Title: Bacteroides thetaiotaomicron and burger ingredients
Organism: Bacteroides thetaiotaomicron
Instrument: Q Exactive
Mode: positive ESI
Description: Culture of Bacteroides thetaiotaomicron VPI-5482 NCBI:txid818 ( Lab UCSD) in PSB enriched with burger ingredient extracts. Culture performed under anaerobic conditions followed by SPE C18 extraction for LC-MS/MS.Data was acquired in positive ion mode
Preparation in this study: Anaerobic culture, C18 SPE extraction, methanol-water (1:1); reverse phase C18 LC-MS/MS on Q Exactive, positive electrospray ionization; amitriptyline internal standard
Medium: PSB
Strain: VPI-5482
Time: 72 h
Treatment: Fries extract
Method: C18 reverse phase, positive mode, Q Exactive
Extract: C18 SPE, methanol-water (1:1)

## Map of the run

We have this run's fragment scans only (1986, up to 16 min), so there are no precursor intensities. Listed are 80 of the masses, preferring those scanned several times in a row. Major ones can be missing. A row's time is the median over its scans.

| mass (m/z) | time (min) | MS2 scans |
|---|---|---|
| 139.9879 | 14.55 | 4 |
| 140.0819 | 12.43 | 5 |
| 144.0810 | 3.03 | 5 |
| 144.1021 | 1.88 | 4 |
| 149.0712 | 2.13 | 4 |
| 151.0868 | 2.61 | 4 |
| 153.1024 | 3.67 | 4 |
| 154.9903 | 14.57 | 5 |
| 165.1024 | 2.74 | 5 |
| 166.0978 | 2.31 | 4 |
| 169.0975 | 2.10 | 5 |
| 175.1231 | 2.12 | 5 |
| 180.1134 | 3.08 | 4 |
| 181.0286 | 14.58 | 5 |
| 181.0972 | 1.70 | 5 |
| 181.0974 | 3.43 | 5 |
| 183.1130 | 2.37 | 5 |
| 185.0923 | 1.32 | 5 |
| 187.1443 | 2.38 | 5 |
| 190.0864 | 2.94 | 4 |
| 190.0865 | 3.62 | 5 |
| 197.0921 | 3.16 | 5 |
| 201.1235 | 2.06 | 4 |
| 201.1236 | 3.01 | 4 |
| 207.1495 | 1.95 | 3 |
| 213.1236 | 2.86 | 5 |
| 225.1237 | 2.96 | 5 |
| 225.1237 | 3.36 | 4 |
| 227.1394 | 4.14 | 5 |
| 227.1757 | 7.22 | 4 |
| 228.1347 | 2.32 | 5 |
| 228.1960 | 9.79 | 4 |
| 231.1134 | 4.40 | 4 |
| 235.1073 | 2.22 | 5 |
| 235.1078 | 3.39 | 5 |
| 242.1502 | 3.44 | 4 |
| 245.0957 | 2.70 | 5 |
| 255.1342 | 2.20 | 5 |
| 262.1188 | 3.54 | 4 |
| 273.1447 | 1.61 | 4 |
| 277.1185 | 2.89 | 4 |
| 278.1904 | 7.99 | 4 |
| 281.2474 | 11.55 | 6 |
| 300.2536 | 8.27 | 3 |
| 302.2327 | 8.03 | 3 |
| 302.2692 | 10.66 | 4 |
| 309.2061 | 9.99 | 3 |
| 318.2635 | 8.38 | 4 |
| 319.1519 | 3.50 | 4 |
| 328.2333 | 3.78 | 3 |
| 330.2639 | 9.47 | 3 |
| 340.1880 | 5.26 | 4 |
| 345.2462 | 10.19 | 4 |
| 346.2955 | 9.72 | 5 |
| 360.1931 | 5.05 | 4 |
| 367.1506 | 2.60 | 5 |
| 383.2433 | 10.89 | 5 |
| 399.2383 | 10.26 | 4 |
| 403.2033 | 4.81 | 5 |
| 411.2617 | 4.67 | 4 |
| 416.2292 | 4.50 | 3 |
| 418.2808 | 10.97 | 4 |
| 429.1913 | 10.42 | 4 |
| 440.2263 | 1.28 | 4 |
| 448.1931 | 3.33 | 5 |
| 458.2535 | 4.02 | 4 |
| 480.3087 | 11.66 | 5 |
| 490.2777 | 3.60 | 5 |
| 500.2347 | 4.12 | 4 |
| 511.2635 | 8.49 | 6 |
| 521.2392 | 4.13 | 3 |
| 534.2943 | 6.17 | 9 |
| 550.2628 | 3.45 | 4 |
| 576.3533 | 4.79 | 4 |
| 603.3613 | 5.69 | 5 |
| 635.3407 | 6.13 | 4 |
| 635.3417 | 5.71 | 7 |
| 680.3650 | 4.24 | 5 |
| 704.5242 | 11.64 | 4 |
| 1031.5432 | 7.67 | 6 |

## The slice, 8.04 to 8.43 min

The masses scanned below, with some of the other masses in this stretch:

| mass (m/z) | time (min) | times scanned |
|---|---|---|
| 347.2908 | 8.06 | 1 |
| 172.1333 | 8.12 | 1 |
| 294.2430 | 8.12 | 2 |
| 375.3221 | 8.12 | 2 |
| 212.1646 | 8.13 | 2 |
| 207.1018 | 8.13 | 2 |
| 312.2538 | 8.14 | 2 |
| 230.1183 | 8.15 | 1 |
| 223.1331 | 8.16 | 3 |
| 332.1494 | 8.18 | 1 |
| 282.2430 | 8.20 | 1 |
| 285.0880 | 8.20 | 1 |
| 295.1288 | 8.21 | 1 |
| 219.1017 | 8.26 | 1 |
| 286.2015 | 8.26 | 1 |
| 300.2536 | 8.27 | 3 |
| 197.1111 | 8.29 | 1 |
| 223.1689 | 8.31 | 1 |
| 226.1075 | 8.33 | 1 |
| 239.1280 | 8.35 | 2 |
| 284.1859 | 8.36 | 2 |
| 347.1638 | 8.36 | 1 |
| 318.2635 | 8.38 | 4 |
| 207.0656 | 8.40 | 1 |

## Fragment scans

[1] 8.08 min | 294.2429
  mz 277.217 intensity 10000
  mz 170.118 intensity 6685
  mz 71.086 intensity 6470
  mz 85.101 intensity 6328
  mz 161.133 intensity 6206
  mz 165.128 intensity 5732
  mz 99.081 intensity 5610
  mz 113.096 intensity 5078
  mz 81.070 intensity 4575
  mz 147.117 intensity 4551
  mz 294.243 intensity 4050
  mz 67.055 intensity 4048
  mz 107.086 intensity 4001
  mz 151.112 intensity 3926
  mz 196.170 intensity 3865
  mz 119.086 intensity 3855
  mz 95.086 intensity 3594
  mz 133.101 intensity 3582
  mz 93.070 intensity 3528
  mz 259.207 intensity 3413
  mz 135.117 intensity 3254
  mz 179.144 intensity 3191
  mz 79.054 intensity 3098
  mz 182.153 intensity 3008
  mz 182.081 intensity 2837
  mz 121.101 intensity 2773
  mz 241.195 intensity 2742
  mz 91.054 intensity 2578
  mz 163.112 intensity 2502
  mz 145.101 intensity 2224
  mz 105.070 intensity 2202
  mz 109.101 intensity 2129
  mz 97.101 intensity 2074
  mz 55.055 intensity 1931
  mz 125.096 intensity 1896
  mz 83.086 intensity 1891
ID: Ion formula C18H32NO2+; adduct and structure open. Confidence 1.00.
Peaks: m/z 294.243 C18H32NO2+ precursor; m/z 277.217 C18H29O2+; m/z 259.207 C18H27O+; m/z 241.195 C18H25+; m/z 196.170 C12H22NO+; m/z 182.153 C11H20NO+; m/z 179.144 C12H19O+; m/z 170.118 C9H16NO2+; m/z 165.128 C11H17O+; m/z 163.112 C11H15O+; m/z 161.133 C12H17+; m/z 151.112 C10H15O+; m/z 147.117 C11H15+; m/z 145.101 C11H13+; m/z 135.117 C10H15+; m/z 133.101 C10H13+; m/z 125.096 C8H13O+; m/z 121.101 C9H13+; m/z 119.086 C9H11+; m/z 113.096 C7H13O+; m/z 109.101 C8H13+; m/z 107.086 C8H11+; m/z 105.070 C8H9+; m/z 99.081 C6H11O+; m/z 97.101 C7H13+; m/z 95.086 C7H11+; m/z 93.070 C7H9+; m/z 91.054 C7H7+; m/z 85.101 C6H13+; m/z 83.086 C6H11+; m/z 81.070 C6H9+; m/z 79.054 C6H7+; m/z 71.086 C5H11+; m/z 67.055 C5H7+; m/z 55.055 C4H7+

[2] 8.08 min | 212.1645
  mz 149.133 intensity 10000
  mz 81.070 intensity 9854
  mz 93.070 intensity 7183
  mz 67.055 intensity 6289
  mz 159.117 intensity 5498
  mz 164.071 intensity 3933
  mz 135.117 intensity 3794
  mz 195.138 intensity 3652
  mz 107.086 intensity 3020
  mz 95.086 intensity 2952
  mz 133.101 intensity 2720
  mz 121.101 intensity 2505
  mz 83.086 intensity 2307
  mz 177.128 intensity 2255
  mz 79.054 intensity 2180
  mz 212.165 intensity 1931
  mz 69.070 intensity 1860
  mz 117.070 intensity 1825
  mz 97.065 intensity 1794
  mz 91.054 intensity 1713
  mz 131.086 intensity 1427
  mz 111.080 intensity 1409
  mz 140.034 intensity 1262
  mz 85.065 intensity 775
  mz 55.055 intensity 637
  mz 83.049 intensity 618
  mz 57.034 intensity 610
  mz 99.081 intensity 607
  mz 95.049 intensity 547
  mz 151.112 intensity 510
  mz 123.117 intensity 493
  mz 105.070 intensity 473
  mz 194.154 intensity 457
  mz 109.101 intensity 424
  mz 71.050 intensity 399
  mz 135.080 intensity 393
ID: Ion formula C12H22NO2+; adduct and structure open. Confidence 1.00.
Peaks: m/z 212.165 C12H22NO2+ precursor; m/z 195.138 C12H19O2+; m/z 194.154 C12H20NO+; m/z 177.128 C12H17O+; m/z 159.117 C12H15+; m/z 151.112 C10H15O+; m/z 149.133 C11H17+; m/z 135.117 C10H15+; m/z 133.101 C10H13+; m/z 131.086 C10H11+; m/z 123.117 C9H15+; m/z 121.101 C9H13+; m/z 117.070 C9H9+; m/z 111.080 C7H11O+; m/z 109.101 C8H13+; m/z 107.086 C8H11+; m/z 105.070 C8H9+; m/z 99.081 C6H11O+; m/z 97.065 C6H9O+; m/z 95.086 C7H11+; m/z 95.049 C6H7O+; m/z 93.070 C7H9+; m/z 91.054 C7H7+; m/z 85.065 C5H9O+; m/z 83.086 C6H11+; m/z 83.049 C5H7O+; m/z 81.070 C6H9+; m/z 79.054 C6H7+; m/z 69.070 C5H9+; m/z 67.055 C5H7+; m/z 57.034 C3H5O+; m/z 55.055 C4H7+

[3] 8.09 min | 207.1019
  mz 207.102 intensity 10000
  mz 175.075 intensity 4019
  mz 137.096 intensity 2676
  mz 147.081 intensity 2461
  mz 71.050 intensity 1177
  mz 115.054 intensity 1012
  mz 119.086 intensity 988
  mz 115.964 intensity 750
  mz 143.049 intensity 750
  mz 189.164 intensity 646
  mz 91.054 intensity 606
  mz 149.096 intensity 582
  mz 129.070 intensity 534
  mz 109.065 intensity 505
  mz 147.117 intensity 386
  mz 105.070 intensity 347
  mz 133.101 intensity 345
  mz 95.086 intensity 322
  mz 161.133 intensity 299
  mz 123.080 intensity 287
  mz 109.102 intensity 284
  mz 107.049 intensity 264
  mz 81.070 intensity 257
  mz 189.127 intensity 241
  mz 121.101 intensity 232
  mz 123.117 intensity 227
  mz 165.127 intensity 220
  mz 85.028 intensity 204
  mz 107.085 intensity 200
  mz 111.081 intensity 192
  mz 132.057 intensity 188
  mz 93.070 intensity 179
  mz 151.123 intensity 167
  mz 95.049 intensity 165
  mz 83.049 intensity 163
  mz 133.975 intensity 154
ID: Ion formula C12H15O3+; adduct and structure open. Confidence 1.00.
Peaks: m/z 207.102 C12H15O3+ precursor; m/z 175.075 C11H11O2+; m/z 149.096 C10H13O+; m/z 147.081 C10H11O+; m/z 143.049 C10H7O+; m/z 137.096 C9H13O+; m/z 133.101 C10H13+; m/z 129.070 C10H9+; m/z 123.117 C9H15+; m/z 123.080 C8H11O+; m/z 121.101 C9H13+; m/z 119.086 C9H11+; m/z 115.054 C9H7+; m/z 111.081 C7H11O+; m/z 109.102 C8H13+; m/z 109.065 C7H9O+; m/z 107.085 C8H11+; m/z 107.049 C7H7O+; m/z 105.070 C8H9+; m/z 95.086 C7H11+; m/z 95.049 C6H7O+; m/z 93.070 C7H9+; m/z 91.054 C7H7+; m/z 85.028 C4H5O2+; m/z 83.049 C5H7O+; m/z 81.070 C6H9+; m/z 71.050 C4H7O+

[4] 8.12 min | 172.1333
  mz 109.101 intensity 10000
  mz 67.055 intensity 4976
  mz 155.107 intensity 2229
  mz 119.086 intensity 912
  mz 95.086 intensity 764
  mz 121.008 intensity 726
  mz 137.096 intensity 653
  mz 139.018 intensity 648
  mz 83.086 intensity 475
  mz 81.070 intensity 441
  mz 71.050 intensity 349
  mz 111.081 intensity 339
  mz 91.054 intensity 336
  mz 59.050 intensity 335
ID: Ion formula C9H18NO2+; adduct and structure open. Confidence 1.00.
Peaks: m/z 155.107 C9H15O2+; m/z 137.096 C9H13O+; m/z 119.086 C9H11+; m/z 109.101 C8H13+; m/z 95.086 C7H11+; m/z 83.086 C6H11+; m/z 81.070 C6H9+; m/z 67.055 C5H7+

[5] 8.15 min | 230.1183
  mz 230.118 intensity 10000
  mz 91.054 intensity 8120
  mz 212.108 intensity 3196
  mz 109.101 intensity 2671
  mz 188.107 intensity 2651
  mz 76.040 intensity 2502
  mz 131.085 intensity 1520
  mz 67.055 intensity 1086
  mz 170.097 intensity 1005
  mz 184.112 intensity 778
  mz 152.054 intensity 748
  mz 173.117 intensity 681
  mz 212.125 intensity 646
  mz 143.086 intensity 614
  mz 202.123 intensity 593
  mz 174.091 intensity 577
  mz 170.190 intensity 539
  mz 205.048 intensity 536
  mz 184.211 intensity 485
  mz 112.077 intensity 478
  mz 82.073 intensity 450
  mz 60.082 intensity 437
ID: Tentative composition C14H16NO2+. Confidence 0.70.
Peaks: m/z 230.118 C14H16NO2+ precursor; m/z 202.123 C13H16NO+; m/z 188.107 C12H14NO+; m/z 184.112 C13H14N+; m/z 174.091 C11H12NO+; m/z 170.097 C12H12N+; m/z 143.086 C11H11+; m/z 131.085 C10H11+; m/z 109.101 C8H13+; m/z 91.054 C7H7+; m/z 76.040 C2H6NO2+; m/z 67.055 C5H7+; m/z 60.082 C3H10N+

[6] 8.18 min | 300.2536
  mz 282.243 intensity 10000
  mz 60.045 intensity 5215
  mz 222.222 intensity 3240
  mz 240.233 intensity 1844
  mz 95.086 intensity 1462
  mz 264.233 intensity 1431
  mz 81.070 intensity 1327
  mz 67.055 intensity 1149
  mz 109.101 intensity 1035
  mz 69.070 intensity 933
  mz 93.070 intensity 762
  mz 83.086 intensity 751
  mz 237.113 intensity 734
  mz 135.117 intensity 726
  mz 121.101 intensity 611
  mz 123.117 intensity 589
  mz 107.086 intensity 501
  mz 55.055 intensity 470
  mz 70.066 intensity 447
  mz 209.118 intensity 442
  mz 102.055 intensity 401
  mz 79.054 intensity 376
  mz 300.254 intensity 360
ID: Ion formula C17H34NO3+; adduct and structure open. Confidence 1.00.
Peaks: m/z 300.254 C17H34NO3+ precursor; m/z 282.243 C17H32NO2+; m/z 264.233 C17H30NO+; m/z 240.233 C15H30NO+; m/z 222.222 C15H28N+; m/z 135.117 C10H15+; m/z 123.117 C9H15+; m/z 121.101 C9H13+; m/z 109.101 C8H13+; m/z 107.086 C8H11+; m/z 102.055 C4H8NO2+; m/z 95.086 C7H11+; m/z 93.070 C7H9+; m/z 83.086 C6H11+; m/z 81.070 C6H9+; m/z 70.066 C4H8N+; m/z 69.070 C5H9+; m/z 67.055 C5H7+; m/z 60.045 C2H6NO+; m/z 55.055 C4H7+

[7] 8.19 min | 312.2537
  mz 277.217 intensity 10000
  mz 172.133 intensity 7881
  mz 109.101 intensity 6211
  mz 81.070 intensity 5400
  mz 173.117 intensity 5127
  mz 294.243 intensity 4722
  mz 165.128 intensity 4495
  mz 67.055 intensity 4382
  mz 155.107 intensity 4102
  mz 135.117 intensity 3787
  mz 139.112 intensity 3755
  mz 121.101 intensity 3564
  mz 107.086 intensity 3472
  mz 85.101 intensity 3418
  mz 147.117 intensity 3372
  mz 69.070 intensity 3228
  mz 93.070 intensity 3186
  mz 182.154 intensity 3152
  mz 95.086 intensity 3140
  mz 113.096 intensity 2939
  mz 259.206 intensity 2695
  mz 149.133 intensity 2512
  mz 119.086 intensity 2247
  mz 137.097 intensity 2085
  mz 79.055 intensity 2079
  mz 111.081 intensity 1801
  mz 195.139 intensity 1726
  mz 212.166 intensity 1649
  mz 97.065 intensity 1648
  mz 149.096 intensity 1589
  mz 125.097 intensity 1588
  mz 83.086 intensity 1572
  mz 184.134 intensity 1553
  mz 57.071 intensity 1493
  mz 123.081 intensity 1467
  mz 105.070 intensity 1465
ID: Ion formula C18H34NO3+; adduct and structure open. Confidence 0.99.
Peaks: m/z 294.243 C18H32NO2+; m/z 277.217 C18H29O2+; m/z 259.206 C18H27O+; m/z 212.166 C12H22NO2+; m/z 184.134 C10H18NO2+; m/z 182.154 C11H20NO+; m/z 173.117 C9H17O3+; m/z 172.133 C9H18NO2+; m/z 165.128 C11H17O+; m/z 155.107 C9H15O2+; m/z 149.133 C11H17+; m/z 149.096 C10H13O+; m/z 147.117 C11H15+; m/z 139.112 C9H15O+; m/z 137.097 C9H13O+; m/z 135.117 C10H15+; m/z 125.097 C8H13O+; m/z 123.081 C8H11O+; m/z 121.101 C9H13+; m/z 119.086 C9H11+; m/z 113.096 C7H13O+; m/z 111.081 C7H11O+; m/z 109.101 C8H13+; m/z 107.086 C8H11+; m/z 105.070 C8H9+; m/z 97.065 C6H9O+; m/z 95.086 C7H11+; m/z 93.070 C7H9+; m/z 85.101 C6H13+; m/z 83.086 C6H11+; m/z 81.070 C6H9+; m/z 79.055 C6H7+; m/z 69.070 C5H9+; m/z 67.055 C5H7+; m/z 57.071 C4H9+

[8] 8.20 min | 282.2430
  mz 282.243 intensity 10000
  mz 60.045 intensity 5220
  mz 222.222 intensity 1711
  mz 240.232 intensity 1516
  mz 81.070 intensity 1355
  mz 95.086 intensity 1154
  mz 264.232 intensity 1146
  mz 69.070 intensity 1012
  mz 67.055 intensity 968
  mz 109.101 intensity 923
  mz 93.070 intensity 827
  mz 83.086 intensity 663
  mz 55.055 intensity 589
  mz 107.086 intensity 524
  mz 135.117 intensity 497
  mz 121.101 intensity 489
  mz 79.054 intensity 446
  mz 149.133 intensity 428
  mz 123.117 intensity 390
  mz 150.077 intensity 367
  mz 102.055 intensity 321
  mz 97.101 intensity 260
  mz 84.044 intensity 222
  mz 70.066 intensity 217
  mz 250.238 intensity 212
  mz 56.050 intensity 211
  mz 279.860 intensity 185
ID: Ion formula C17H32NO2+; adduct and structure open. Confidence 1.00.
Peaks: m/z 282.243 C17H32NO2+ precursor; m/z 264.232 C17H30NO+; m/z 240.232 C15H30NO+; m/z 222.222 C15H28N+; m/z 149.133 C11H17+; m/z 135.117 C10H15+; m/z 123.117 C9H15+; m/z 121.101 C9H13+; m/z 109.101 C8H13+; m/z 107.086 C8H11+; m/z 102.055 C4H8NO2+; m/z 97.101 C7H13+; m/z 95.086 C7H11+; m/z 93.070 C7H9+; m/z 84.044 C4H6NO+; m/z 83.086 C6H11+; m/z 81.070 C6H9+; m/z 79.054 C6H7+; m/z 70.066 C4H8N+; m/z 69.070 C5H9+; m/z 67.055 C5H7+; m/z 60.045 C2H6NO+; m/z 56.050 C3H6N+; m/z 55.055 C4H7+

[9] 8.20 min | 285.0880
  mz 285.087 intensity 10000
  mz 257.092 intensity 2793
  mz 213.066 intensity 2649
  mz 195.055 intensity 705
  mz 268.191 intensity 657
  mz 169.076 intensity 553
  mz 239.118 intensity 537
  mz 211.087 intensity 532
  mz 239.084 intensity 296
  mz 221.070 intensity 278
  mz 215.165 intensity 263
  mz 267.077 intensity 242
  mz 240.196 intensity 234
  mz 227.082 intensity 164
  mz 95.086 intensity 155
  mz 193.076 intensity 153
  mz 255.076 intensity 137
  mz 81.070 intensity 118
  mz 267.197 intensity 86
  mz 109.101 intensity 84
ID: C15H13N2O4+; most likely C15H12N2O4 as [M+H]+. No structure assigned. Confidence 0.97.
Peaks: m/z 285.087 C15H13N2O4+ precursor; m/z 267.077 C15H11N2O3+; m/z 257.092 C14H13N2O3+; m/z 255.076 C14H11N2O3+; m/z 227.082 C13H11N2O2+; m/z 221.070 C14H9N2O+; m/z 213.066 C12H9N2O2+; m/z 211.087 C13H11N2O+; m/z 195.055 C12H7N2O+; m/z 193.076 C13H9N2+; m/z 169.076 C11H9N2+
Structure candidates for C15H12N2O4 [M+H]+, most likely first: 12% O=C(O)c1cc2c([nH]c3ccccc32)c(C(=O)CCO)n1 (in silico); 3% CC(O)C(=O)c1nc(C(=O)O)cc2c1[nH]c1ccccc12 (in silico); 3% O=C(CC(O)C(=O)O)c1nccc2c1[nH]c1ccccc12 (in silico); 82% not listed

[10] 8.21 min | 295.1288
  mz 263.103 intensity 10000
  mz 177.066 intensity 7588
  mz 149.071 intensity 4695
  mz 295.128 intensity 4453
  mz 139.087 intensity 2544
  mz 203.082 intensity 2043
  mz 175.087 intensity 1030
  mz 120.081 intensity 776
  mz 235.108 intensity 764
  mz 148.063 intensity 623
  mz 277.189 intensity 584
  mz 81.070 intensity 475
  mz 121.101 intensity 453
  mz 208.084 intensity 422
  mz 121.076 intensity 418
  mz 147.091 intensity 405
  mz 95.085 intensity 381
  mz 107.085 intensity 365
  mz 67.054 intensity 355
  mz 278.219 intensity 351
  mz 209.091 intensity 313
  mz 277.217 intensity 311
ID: Losses from the precursor: CH4O to 263.103, C6H10O4 to 149.071. Candidate ion formulas, none certain: C14H19N2O5+, score 0.64. If right, neutral C14H18N2O5, [M+H]+. Assuming C14H19N2O5+: fragment formulas: 263.103 C13H15N2O4+, 235.108 C12H15N2O3+, 203.082 C11H11N2O2+, 177.066 C9H9N2O2+, 175.087 C10H11N2O+, 149.071 C8H9N2O+, 147.091 C9H11N2+, 139.087 C7H11N2O+, 121.101 C9H13+, 121.076 C7H9N2+, 120.081 C8H10N+, 81.070 C6H9+. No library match.

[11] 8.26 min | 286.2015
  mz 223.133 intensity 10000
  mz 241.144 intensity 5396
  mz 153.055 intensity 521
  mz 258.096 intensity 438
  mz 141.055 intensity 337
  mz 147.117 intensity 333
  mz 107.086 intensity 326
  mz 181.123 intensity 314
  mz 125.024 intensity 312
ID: Ion formula C15H28NO4+; adduct and structure open. Confidence 0.97.
Peaks: m/z 241.144 C13H21O4+; m/z 223.133 C13H19O3+; m/z 153.055 C8H9O3+

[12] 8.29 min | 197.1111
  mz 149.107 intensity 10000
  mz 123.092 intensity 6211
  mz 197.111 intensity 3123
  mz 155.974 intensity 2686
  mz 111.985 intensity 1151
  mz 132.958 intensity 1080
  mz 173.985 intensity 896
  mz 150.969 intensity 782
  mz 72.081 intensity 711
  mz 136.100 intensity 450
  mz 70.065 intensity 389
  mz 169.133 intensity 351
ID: Tentative composition C10H17N2S+. Confidence 0.55.
Peaks: m/z 197.111 C10H17N2S+ precursor; m/z 149.107 C9H13N2+; m/z 123.092 C7H11N2+; m/z 72.081 C4H10N+

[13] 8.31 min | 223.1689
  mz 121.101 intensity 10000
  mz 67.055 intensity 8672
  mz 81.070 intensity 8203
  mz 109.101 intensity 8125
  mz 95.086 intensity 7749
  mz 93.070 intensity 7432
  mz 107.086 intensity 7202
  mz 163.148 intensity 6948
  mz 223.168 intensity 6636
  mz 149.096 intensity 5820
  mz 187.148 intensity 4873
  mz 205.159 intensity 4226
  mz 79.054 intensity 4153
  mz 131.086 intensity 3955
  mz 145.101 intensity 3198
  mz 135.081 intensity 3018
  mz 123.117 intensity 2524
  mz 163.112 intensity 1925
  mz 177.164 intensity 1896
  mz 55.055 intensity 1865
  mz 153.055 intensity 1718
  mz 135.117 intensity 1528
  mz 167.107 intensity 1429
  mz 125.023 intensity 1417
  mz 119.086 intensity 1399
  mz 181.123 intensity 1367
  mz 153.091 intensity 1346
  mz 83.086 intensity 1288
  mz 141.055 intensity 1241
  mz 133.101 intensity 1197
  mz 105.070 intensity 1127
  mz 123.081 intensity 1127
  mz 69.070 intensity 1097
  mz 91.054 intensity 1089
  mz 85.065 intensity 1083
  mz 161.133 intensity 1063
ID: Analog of FA 20:3; mass difference -84.0939, -C6H12. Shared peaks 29, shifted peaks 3. That gives C14H22O2 ([M+H]+). Suggests C6H12 fewer (shorter chain). The link is tentative.
Peaks: m/z 223.168 C14H23O2+ precursor; m/z 205.159 C14H21O+; m/z 187.148 C14H19+; m/z 181.123 C11H17O2+; m/z 167.107 C10H15O2+; m/z 163.148 C12H19+; m/z 163.112 C11H15O+; m/z 149.096 C10H13O+; m/z 145.101 C11H13+; m/z 135.117 C10H15+; m/z 135.081 C9H11O+; m/z 133.101 C10H13+; m/z 123.117 C9H15+; m/z 121.101 C9H13+; m/z 119.086 C9H11+; m/z 109.101 C8H13+; m/z 107.086 C8H11+; m/z 105.070 C8H9+; m/z 95.086 C7H11+; m/z 93.070 C7H9+; m/z 91.054 C7H7+; m/z 85.065 C5H9O+; m/z 83.086 C6H11+; m/z 81.070 C6H9+; m/z 79.054 C6H7+; m/z 69.070 C5H9+; m/z 67.055 C5H7+; m/z 55.055 C4H7+

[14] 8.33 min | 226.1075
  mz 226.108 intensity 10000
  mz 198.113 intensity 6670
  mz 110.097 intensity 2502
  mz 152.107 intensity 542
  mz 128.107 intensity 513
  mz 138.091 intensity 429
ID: Ion formula C11H16NO4+; adduct and structure open. Confidence 0.97.
Peaks: m/z 226.108 C11H16NO4+ precursor; m/z 198.113 C10H16NO3+; m/z 152.107 C9H14NO+; m/z 138.091 C8H12NO+; m/z 128.107 C7H14NO+; m/z 110.097 C7H12N+

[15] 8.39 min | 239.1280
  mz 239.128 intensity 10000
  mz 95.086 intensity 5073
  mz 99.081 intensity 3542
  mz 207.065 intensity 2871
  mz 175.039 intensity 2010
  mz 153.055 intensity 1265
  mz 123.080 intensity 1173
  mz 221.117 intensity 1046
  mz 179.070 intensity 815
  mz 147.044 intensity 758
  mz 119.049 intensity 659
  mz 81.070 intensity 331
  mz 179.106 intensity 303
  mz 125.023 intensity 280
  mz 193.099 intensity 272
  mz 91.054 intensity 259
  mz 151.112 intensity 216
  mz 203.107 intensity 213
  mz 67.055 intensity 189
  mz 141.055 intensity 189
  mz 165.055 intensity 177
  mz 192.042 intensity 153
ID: Ion formula C13H19O4+; adduct and structure open. Confidence 1.00.
Peaks: m/z 239.128 C13H19O4+ precursor; m/z 221.117 C13H17O3+; m/z 203.107 C13H15O2+; m/z 179.106 C11H15O2+; m/z 179.070 C10H11O3+; m/z 153.055 C8H9O3+; m/z 151.112 C10H15O+; m/z 125.023 C6H5O3+; m/z 123.080 C8H11O+; m/z 119.049 C8H7O+; m/z 99.081 C6H11O+; m/z 95.086 C7H11+; m/z 91.054 C7H7+; m/z 81.070 C6H9+

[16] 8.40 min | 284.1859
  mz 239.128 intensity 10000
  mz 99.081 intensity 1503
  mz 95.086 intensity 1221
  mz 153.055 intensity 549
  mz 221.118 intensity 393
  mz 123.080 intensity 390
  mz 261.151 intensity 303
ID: Ion formula C15H26NO4+; adduct and structure open. Confidence 0.99.
Peaks: m/z 239.128 C13H19O4+; m/z 153.055 C8H9O3+; m/z 99.081 C6H11O+; m/z 95.086 C7H11+

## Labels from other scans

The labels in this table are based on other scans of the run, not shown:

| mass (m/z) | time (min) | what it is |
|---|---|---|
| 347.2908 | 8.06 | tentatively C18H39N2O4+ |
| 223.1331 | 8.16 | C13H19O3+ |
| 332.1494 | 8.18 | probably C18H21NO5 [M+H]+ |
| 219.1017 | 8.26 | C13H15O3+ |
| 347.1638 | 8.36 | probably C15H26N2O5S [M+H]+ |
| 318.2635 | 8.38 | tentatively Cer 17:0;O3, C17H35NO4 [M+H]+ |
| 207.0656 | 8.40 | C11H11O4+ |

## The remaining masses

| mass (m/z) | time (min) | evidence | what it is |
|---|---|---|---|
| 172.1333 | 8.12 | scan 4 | C9H18NO2+ |
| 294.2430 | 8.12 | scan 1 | C18H32NO2+ |
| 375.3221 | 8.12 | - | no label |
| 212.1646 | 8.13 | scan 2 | C12H22NO2+ |
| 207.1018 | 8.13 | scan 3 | C12H15O3+ |
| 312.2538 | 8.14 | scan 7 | C18H34NO3+ |
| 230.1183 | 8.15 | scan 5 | tentatively C14H16NO2+ |
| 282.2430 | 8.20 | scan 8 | C17H32NO2+ |
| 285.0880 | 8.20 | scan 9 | probably C15H12N2O4 [M+H]+ |
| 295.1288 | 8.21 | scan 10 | no label |
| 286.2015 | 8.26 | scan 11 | C15H28NO4+ |
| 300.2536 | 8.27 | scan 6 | C17H34NO3+ |
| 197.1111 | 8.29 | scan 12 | tentatively C10H17N2S+ |
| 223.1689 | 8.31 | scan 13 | probably C14H22O2 [M+H]+ |
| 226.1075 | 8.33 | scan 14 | C11H16NO4+ |
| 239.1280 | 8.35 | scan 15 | C13H19O4+ |
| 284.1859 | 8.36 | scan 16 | C15H26NO4+ |